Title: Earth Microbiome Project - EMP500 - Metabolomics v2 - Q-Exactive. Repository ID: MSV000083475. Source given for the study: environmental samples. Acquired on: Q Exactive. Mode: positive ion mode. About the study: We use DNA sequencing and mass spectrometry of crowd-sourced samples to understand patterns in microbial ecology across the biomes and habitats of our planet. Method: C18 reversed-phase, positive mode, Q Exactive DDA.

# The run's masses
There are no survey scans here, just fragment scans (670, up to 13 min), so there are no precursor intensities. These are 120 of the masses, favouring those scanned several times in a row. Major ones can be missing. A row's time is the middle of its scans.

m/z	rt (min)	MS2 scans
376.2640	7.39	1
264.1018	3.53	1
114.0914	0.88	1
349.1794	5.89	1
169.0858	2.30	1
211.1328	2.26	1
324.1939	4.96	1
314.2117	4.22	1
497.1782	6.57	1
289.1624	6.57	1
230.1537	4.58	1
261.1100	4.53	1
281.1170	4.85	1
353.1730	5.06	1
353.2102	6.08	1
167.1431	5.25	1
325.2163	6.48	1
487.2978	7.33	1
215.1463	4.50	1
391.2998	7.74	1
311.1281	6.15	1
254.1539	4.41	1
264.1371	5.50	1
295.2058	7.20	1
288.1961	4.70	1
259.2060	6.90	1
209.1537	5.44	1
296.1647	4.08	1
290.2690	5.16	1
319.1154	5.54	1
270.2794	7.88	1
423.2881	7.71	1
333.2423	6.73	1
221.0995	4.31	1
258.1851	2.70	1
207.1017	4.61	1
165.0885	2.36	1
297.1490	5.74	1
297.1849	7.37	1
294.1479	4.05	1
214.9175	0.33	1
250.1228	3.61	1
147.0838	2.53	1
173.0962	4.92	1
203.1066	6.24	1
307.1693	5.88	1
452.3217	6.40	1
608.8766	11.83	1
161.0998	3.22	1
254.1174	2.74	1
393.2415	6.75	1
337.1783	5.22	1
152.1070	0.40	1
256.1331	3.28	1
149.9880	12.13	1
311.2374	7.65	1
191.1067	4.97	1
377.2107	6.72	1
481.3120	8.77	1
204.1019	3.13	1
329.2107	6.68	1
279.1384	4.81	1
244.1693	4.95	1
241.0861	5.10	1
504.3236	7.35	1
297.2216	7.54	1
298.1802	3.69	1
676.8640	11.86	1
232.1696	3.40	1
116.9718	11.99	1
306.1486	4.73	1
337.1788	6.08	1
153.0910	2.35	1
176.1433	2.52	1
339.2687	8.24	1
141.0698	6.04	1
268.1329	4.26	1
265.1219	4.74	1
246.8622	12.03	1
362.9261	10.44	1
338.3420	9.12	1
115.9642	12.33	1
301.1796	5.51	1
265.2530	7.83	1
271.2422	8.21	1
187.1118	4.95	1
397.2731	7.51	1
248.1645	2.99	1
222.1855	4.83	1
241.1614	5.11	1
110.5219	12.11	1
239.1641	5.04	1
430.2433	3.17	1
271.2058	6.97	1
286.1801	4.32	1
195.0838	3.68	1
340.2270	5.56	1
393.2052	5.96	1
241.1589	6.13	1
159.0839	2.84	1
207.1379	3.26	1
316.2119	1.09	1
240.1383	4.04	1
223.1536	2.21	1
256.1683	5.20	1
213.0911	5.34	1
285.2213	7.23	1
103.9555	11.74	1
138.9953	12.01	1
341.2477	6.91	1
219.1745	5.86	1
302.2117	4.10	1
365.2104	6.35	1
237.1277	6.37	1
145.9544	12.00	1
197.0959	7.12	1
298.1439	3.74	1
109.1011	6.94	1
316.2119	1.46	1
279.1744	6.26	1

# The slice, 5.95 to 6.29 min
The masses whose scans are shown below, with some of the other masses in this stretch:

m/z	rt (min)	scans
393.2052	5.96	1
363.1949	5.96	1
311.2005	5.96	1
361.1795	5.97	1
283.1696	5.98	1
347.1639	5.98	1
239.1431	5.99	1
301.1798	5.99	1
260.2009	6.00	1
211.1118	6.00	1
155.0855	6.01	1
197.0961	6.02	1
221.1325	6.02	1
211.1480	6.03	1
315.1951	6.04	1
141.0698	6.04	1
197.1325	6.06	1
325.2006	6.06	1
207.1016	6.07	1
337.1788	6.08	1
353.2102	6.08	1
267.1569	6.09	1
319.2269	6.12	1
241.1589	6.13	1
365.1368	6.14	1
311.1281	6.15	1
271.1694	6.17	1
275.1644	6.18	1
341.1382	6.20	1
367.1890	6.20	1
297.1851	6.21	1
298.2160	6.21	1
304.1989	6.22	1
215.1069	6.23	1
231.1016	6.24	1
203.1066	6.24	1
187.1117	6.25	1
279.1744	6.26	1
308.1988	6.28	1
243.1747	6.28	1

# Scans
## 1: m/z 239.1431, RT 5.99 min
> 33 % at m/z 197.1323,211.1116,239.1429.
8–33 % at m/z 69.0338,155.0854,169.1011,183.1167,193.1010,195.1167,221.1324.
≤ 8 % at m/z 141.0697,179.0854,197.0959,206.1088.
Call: Ion formula C17H19O+; adduct and structure open. (p = 0.99).
Peak formulas, by exact mass: 239.1429 precursor; 221.1324 C17H17+; 211.1116 C15H15O+; 197.1323 C15H17+; 197.0959 C14H13O+; 195.1167 C15H15+; 193.1010 C15H13+; 183.1167 C14H15+; 179.0854 C14H11+; 169.1011 C13H13+; 155.0854 C12H11+; 141.0697 C11H9+; 69.0338 C4H5O+

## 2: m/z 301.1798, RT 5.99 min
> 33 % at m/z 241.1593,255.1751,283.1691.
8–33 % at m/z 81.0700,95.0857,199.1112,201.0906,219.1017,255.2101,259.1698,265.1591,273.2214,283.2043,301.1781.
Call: Ion formula C19H25O3+; adduct and structure open. (p = 0.99).
Peak formulas, by exact mass: 301.1781 precursor; 283.1691 C19H23O2+; 265.1591 C19H21O+; 259.1698 C17H23O2+; 255.1751 C18H23O+; 241.1593 C17H21O+; 219.1017 C13H15O3+; 201.0906 C13H13O2+; 199.1112 C14H15O+; 95.0857 C7H11+; 81.0700 C6H9+

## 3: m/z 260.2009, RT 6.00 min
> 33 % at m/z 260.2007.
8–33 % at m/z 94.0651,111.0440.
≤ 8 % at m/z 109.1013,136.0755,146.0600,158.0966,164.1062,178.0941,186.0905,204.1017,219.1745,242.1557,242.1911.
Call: Tentative composition C17H26NO+.

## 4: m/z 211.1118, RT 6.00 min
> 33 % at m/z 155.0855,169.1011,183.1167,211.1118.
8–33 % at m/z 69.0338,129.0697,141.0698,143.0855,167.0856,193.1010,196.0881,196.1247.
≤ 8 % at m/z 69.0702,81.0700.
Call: Ion formula C15H15O+; adduct and structure open. (p = 1.00).
Peak formulas, by exact mass: 211.1118 precursor; 196.0881 C14H12O+•; 193.1010 C15H13+; 183.1167 C14H15+; 169.1011 C13H13+; 167.0856 C13H11+; 155.0855 C12H11+; 143.0855 C11H11+; 141.0698 C11H9+; 129.0697 C10H9+; 81.0700 C6H9+; 69.0702 C5H9+; 69.0338 C4H5O+

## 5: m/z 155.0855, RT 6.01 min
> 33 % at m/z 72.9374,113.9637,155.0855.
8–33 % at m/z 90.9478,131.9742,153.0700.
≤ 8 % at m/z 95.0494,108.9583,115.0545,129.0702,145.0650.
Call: Ion formula C12H11+; adduct and structure open. May be an in-source fragment. Some main peaks are unassigned, so the spectrum may be mixed.

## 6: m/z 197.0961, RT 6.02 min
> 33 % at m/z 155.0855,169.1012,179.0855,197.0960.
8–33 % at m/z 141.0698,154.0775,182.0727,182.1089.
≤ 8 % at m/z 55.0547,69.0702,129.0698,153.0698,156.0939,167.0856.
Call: Ion C14H13O+, likely [M+H]+ of C14H12O; structure open. (p = 0.91).
Peak formulas, by exact mass: 197.0960 precursor; 182.0727 C13H10O+•; 179.0855 C14H11+; 169.1012 C13H13+; 167.0856 C13H11+; 155.0855 C12H11+; 154.0775 C12H10+•; 153.0698 C12H9+; 141.0698 C11H9+; 129.0698 C10H9+; 55.0547 C4H7+
Chance of each structure for C14H12O [M+H]+: 1-Keto-1,2,3,4-tetrahydrophenanthrene, O=C1CCCc2c1ccc1ccccc21 (0.12); 2,3-dihydro-1H-phenanthren-4-one, O=C1CCCc2ccc3ccccc3c21 (0.06); other (0.82)

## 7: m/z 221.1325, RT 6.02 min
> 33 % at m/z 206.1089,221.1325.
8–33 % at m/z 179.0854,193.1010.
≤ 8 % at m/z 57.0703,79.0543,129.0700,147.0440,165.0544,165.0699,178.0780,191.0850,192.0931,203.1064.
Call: Ion formula C17H17+; adduct and structure open. (p = 1.00).
Peak formulas, by exact mass: 221.1325 precursor; 206.1089 C16H14+•; 193.1010 C15H13+; 192.0931 C15H12+•; 191.0850 C15H11+; 179.0854 C14H11+; 178.0780 C14H10+•; 165.0699 C13H9+; 129.0700 C10H9+; 79.0543 C6H7+; 57.0703 C4H9+

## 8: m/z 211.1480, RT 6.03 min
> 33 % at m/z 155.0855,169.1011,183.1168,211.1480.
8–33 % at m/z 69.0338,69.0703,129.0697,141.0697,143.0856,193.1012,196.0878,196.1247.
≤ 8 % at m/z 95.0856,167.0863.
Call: Ion formula C16H19+; adduct and structure open. (p = 0.99).
Peak formulas, by exact mass: 211.1480 precursor; 196.1247 C15H16+•; 183.1168 C14H15+; 169.1011 C13H13+; 167.0863 C13H11+; 155.0855 C12H11+; 143.0856 C11H11+; 141.0697 C11H9+; 129.0697 C10H9+; 95.0856 C7H11+; 69.0703 C5H9+

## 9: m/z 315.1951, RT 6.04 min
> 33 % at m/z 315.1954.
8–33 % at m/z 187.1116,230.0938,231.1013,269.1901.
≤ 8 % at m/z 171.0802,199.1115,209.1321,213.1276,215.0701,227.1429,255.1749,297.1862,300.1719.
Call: Ion formula C20H27O3+; adduct and structure open. (p = 0.99).
Peak formulas, by exact mass: 315.1954 precursor; 269.1901 C19H25O+; 255.1749 C18H23O+; 231.1013 C14H15O3+; 230.0938 C14H14O3+•; 227.1429 C16H19O+; 215.0701 C13H11O3+; 213.1276 C15H17O+; 209.1321 C16H17+; 199.1115 C14H15O+; 187.1116 C13H15O+; 171.0802 C12H11O+

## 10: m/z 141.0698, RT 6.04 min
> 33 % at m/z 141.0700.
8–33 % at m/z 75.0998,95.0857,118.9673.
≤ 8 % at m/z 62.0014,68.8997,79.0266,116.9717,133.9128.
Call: Tentative composition C11H9+. May be an in-source fragment.

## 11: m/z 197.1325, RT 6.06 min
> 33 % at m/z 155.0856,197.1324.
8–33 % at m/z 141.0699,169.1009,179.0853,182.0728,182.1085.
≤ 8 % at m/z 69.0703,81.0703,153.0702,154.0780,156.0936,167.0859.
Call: Ion formula C15H17+; adduct and structure open. (p = 1.00).
Peak formulas, by exact mass: 197.1324 precursor; 182.1085 C14H14+•; 169.1009 C13H13+; 167.0859 C13H11+; 156.0936 C12H12+•; 155.0856 C12H11+; 154.0780 C12H10+•; 153.0702 C12H9+; 141.0699 C11H9+; 81.0703 C6H9+; 69.0703 C5H9+

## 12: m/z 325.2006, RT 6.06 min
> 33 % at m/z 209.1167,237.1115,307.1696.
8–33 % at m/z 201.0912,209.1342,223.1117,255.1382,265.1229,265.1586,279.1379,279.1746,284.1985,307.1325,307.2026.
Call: Ion C18H29O5+, likely [M+H]+ of C18H28O5; structure open. A better scan would help confirm this. (p = 0.77).
Peak formulas, by exact mass: 255.1382 C17H19O2+; 237.1115 C13H17O4+; 223.1117 C16H15O+; 209.1167 C12H17O3+

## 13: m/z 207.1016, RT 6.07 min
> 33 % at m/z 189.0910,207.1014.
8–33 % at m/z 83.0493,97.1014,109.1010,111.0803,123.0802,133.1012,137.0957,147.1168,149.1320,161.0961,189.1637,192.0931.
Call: Ion formula C12H15O3+; adduct and structure open. (p = 0.99).
Peak formulas, by exact mass: 207.1014 precursor; 189.0910 C12H13O2+; 161.0961 C11H13O+; 137.0957 C9H13O+; 133.1012 C10H13+; 123.0802 C8H11O+; 111.0803 C7H11O+; 109.1010 C8H13+; 83.0493 C5H7O+

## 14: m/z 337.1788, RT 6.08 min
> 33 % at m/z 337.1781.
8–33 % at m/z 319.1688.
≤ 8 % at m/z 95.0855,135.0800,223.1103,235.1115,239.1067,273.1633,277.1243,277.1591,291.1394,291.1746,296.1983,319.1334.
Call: Tentative composition C20H26NaO3+. This ion alone may not settle the call.

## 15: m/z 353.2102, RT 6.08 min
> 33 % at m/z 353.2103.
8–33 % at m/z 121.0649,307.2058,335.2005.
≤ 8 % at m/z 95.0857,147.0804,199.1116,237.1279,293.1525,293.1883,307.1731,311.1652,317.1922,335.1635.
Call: Tentative composition C23H29O3+. (p = 0.82).
Peak formulas, by exact mass: 353.2103 precursor; 335.2005 C23H27O2+; 311.1652 C20H23O3+; 307.2058 C22H27O+; 293.1525 C20H21O2+; 237.1279 C17H17O+; 199.1116 C14H15O+; 147.0804 C10H11O+; 121.0649 C8H9O+; 95.0857 C7H11+

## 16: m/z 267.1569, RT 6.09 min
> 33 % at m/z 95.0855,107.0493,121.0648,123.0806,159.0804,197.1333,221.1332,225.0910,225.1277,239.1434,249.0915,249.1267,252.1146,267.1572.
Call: Tentative composition C13H24NaO4+. This ion alone may not settle the call.

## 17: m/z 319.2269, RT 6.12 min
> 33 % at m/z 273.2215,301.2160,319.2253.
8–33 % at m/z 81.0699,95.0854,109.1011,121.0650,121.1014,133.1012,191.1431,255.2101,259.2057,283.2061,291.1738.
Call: Ion formula C20H31O3+; adduct and structure open. (p = 1.00).
Peak formulas, by exact mass: 319.2253 precursor; 301.2160 C20H29O2+; 283.2061 C20H27O+; 273.2215 C19H29O+; 259.2057 C18H27O+; 255.2101 C19H27+; 191.1431 C13H19O+; 133.1012 C10H13+; 121.1014 C9H13+; 121.0650 C8H9O+; 109.1011 C8H13+; 95.0854 C7H11+; 81.0699 C6H9+

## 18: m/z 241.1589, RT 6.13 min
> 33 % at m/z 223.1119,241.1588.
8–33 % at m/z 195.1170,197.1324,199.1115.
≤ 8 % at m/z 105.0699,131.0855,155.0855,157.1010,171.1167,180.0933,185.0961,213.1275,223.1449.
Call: Ion formula C17H21O+; adduct and structure open.

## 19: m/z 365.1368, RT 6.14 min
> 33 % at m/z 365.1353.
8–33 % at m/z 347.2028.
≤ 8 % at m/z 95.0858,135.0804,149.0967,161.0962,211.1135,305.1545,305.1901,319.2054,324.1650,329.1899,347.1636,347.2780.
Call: Low-mass fragments fit 149.0967 C10H13O+, 135.0804 C9H11O+, 95.0858 C7H11+.

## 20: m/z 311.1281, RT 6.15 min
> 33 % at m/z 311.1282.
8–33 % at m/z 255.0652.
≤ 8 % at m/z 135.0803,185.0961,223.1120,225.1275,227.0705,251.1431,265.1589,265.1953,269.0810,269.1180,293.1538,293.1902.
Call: Ion C19H19O4+, likely [M+H]+ of C19H18O4; structure open. (p = 0.71).
Peak formulas, by exact mass: 311.1282 precursor; 269.1180 C17H17O3+; 269.0810 C16H13O4+; 255.0652 C15H11O4+; 227.0705 C14H11O3+; 225.1275 C16H17O+; 223.1120 C16H15O+; 185.0961 C13H13O+; 135.0803 C9H11O+
Chance of each structure for C19H18O4 [M+H]+: Moracin C, CC(C)=CCc1c(O)cc(-c2cc3ccc(O)cc3o2)cc1O (0.10); CC(C)=CCc1c(O)ccc2cc(-c3cc(O)cc(O)c3)oc12 (0.03); other (0.87)

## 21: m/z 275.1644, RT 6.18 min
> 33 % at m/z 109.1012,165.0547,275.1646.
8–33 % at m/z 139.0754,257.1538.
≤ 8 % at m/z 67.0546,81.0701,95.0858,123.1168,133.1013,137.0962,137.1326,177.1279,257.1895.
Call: Ion formula C17H23O3+; adduct and structure open. (p = 1.00).
Peak formulas, by exact mass: 275.1646 precursor; 257.1538 C17H21O2+; 165.0547 C9H9O3+; 139.0754 C8H11O2+; 137.1326 C10H17+; 137.0962 C9H13O+; 123.1168 C9H15+; 109.1012 C8H13+; 95.0858 C7H11+; 81.0701 C6H9+; 67.0546 C5H7+

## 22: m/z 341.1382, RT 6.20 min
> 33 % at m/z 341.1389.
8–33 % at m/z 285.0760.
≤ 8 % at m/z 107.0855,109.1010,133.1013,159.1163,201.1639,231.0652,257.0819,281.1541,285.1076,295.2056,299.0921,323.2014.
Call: Ion formula C20H21O5+; adduct and structure open. (p = 0.98).
Peak formulas, by exact mass: 341.1389 precursor; 299.0921 C17H15O5+; 285.0760 C16H13O5+; 231.0652 C13H11O4+; 109.1010 C8H13+

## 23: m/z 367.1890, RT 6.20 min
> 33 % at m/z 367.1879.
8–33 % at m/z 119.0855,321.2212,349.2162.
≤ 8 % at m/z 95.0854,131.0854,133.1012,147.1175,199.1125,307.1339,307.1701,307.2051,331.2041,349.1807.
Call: Tentative composition C21H28NaO4+. This ion alone may not settle the call. (p = 0.88).
Peak formulas, by exact mass: 367.1879 precursor; 307.1701 C21H23O2+; 199.1125 C14H15O+; 147.1175 C11H15+; 133.1012 C10H13+; 131.0854 C10H11+; 119.0855 C9H11+; 95.0854 C7H11+

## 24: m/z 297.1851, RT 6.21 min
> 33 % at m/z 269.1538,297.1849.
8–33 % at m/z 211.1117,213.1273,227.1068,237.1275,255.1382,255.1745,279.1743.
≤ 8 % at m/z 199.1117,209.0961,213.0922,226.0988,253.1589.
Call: Ion formula C20H25O2+; adduct and structure open. (p = 1.00).
Peak formulas, by exact mass: 297.1849 precursor; 279.1743 C20H23O+; 269.1538 C18H21O2+; 255.1745 C18H23O+; 255.1382 C17H19O2+; 253.1589 C18H21O+; 237.1275 C17H17O+; 227.1068 C15H15O2+; 226.0988 C15H14O2+•; 213.1273 C15H17O+; 211.1117 C15H15O+; 209.0961 C15H13O+; 199.1117 C14H15O+

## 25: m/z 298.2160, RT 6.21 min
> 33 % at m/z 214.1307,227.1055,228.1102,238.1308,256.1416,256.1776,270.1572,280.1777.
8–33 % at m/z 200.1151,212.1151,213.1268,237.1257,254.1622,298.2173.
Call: Tentative composition C20H28NO+. A better scan would help confirm this. Some main peaks are unassigned, so the spectrum may be mixed.

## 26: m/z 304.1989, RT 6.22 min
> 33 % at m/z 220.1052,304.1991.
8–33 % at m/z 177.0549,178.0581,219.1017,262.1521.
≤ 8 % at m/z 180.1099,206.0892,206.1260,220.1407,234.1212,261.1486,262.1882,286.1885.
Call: Losses from the precursor: C2H2O to 262.1882, C3H6 to 262.1521.

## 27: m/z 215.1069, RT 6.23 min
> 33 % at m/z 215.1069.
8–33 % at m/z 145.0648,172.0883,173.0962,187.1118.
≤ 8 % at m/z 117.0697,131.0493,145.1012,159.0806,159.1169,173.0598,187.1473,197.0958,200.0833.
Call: Ion formula C14H15O2+; adduct and structure open. (p = 1.00).
Peak formulas, by exact mass: 215.1069 precursor; 200.0833 C13H12O2+•; 197.0958 C14H13O+; 187.1118 C13H15O+; 173.0962 C12H13O+; 173.0598 C11H9O2+; 172.0883 C12H12O+•; 159.1169 C12H15+; 159.0806 C11H11O+; 145.1012 C11H13+; 145.0648 C10H9O+; 131.0493 C9H7O+; 117.0697 C9H9+

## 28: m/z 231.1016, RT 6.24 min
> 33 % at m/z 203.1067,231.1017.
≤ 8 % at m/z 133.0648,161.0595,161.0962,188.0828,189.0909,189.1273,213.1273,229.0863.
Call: Ion formula C14H15O3+; adduct and structure open. (p = 0.99).
Peak formulas, by exact mass: 231.1017 precursor; 203.1067 C13H15O2+; 189.0909 C12H13O2+; 161.0595 C10H9O2+; 133.0648 C9H9O+

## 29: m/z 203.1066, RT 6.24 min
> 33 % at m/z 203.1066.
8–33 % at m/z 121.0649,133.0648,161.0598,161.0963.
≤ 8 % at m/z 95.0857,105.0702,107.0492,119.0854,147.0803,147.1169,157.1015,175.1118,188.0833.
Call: Ion formula C13H15O2+; adduct and structure open. (p = 0.99).
Peak formulas, by exact mass: 203.1066 precursor; 188.0833 C12H12O2+•; 175.1118 C12H15O+; 161.0963 C11H13O+; 161.0598 C10H9O2+; 157.1015 C12H13+; 147.1169 C11H15+; 147.0803 C10H11O+; 133.0648 C9H9O+; 121.0649 C8H9O+; 119.0854 C9H11+; 107.0492 C7H7O+; 105.0702 C8H9+; 95.0857 C7H11+

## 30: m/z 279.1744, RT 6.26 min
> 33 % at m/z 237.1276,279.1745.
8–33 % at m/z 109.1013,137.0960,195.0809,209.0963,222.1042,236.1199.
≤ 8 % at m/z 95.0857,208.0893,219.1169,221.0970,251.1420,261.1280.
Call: Ion formula C20H23O+; adduct and structure open. (p = 0.99).
Peak formulas, by exact mass: 279.1745 precursor; 237.1276 C17H17O+; 236.1199 C17H16O+•; 222.1042 C16H14O+•; 221.0970 C16H13O+; 219.1169 C17H15+; 209.0963 C15H13O+; 195.0809 C14H11O+; 137.0960 C9H13O+; 109.1013 C8H13+; 95.0857 C7H11+

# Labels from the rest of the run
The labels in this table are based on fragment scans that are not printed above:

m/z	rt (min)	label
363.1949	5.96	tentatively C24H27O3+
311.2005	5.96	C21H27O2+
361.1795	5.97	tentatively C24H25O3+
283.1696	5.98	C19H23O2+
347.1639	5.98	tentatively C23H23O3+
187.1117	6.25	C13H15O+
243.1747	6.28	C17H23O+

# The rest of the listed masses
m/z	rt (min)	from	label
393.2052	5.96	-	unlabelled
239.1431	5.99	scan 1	C17H19O+
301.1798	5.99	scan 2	C19H25O3+
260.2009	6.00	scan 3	tentatively C17H26NO+
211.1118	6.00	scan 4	C15H15O+
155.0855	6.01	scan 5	probably C12H11+ (the spectrum may be mixed)
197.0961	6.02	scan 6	probably C14H12O [M+H]+
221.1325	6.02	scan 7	C17H17+
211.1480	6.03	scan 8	C16H19+
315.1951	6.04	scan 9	C20H27O3+
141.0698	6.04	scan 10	tentatively C11H9+
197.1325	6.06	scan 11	C15H17+
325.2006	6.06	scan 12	probably C18H28O5 [M+H]+
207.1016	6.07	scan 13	C12H15O3+
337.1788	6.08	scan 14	tentatively C20H26NaO3+
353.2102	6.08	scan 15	tentatively C23H29O3+
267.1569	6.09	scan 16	tentatively C13H24NaO4+
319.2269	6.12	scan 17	C20H31O3+
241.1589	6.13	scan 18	probably C17H21O+
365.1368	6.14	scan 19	unlabelled
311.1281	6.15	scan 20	probably C19H18O4 [M+H]+
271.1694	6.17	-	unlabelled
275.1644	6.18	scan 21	C17H23O3+
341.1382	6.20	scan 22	C20H21O5+
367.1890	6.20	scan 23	tentatively C21H28NaO4+
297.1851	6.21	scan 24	C20H25O2+
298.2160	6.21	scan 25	tentatively C20H28NO+ (the spectrum may be mixed)
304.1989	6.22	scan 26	unlabelled
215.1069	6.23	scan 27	C14H15O2+
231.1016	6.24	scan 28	C14H15O3+
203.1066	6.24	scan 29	C13H15O2+
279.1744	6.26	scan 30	C20H23O+
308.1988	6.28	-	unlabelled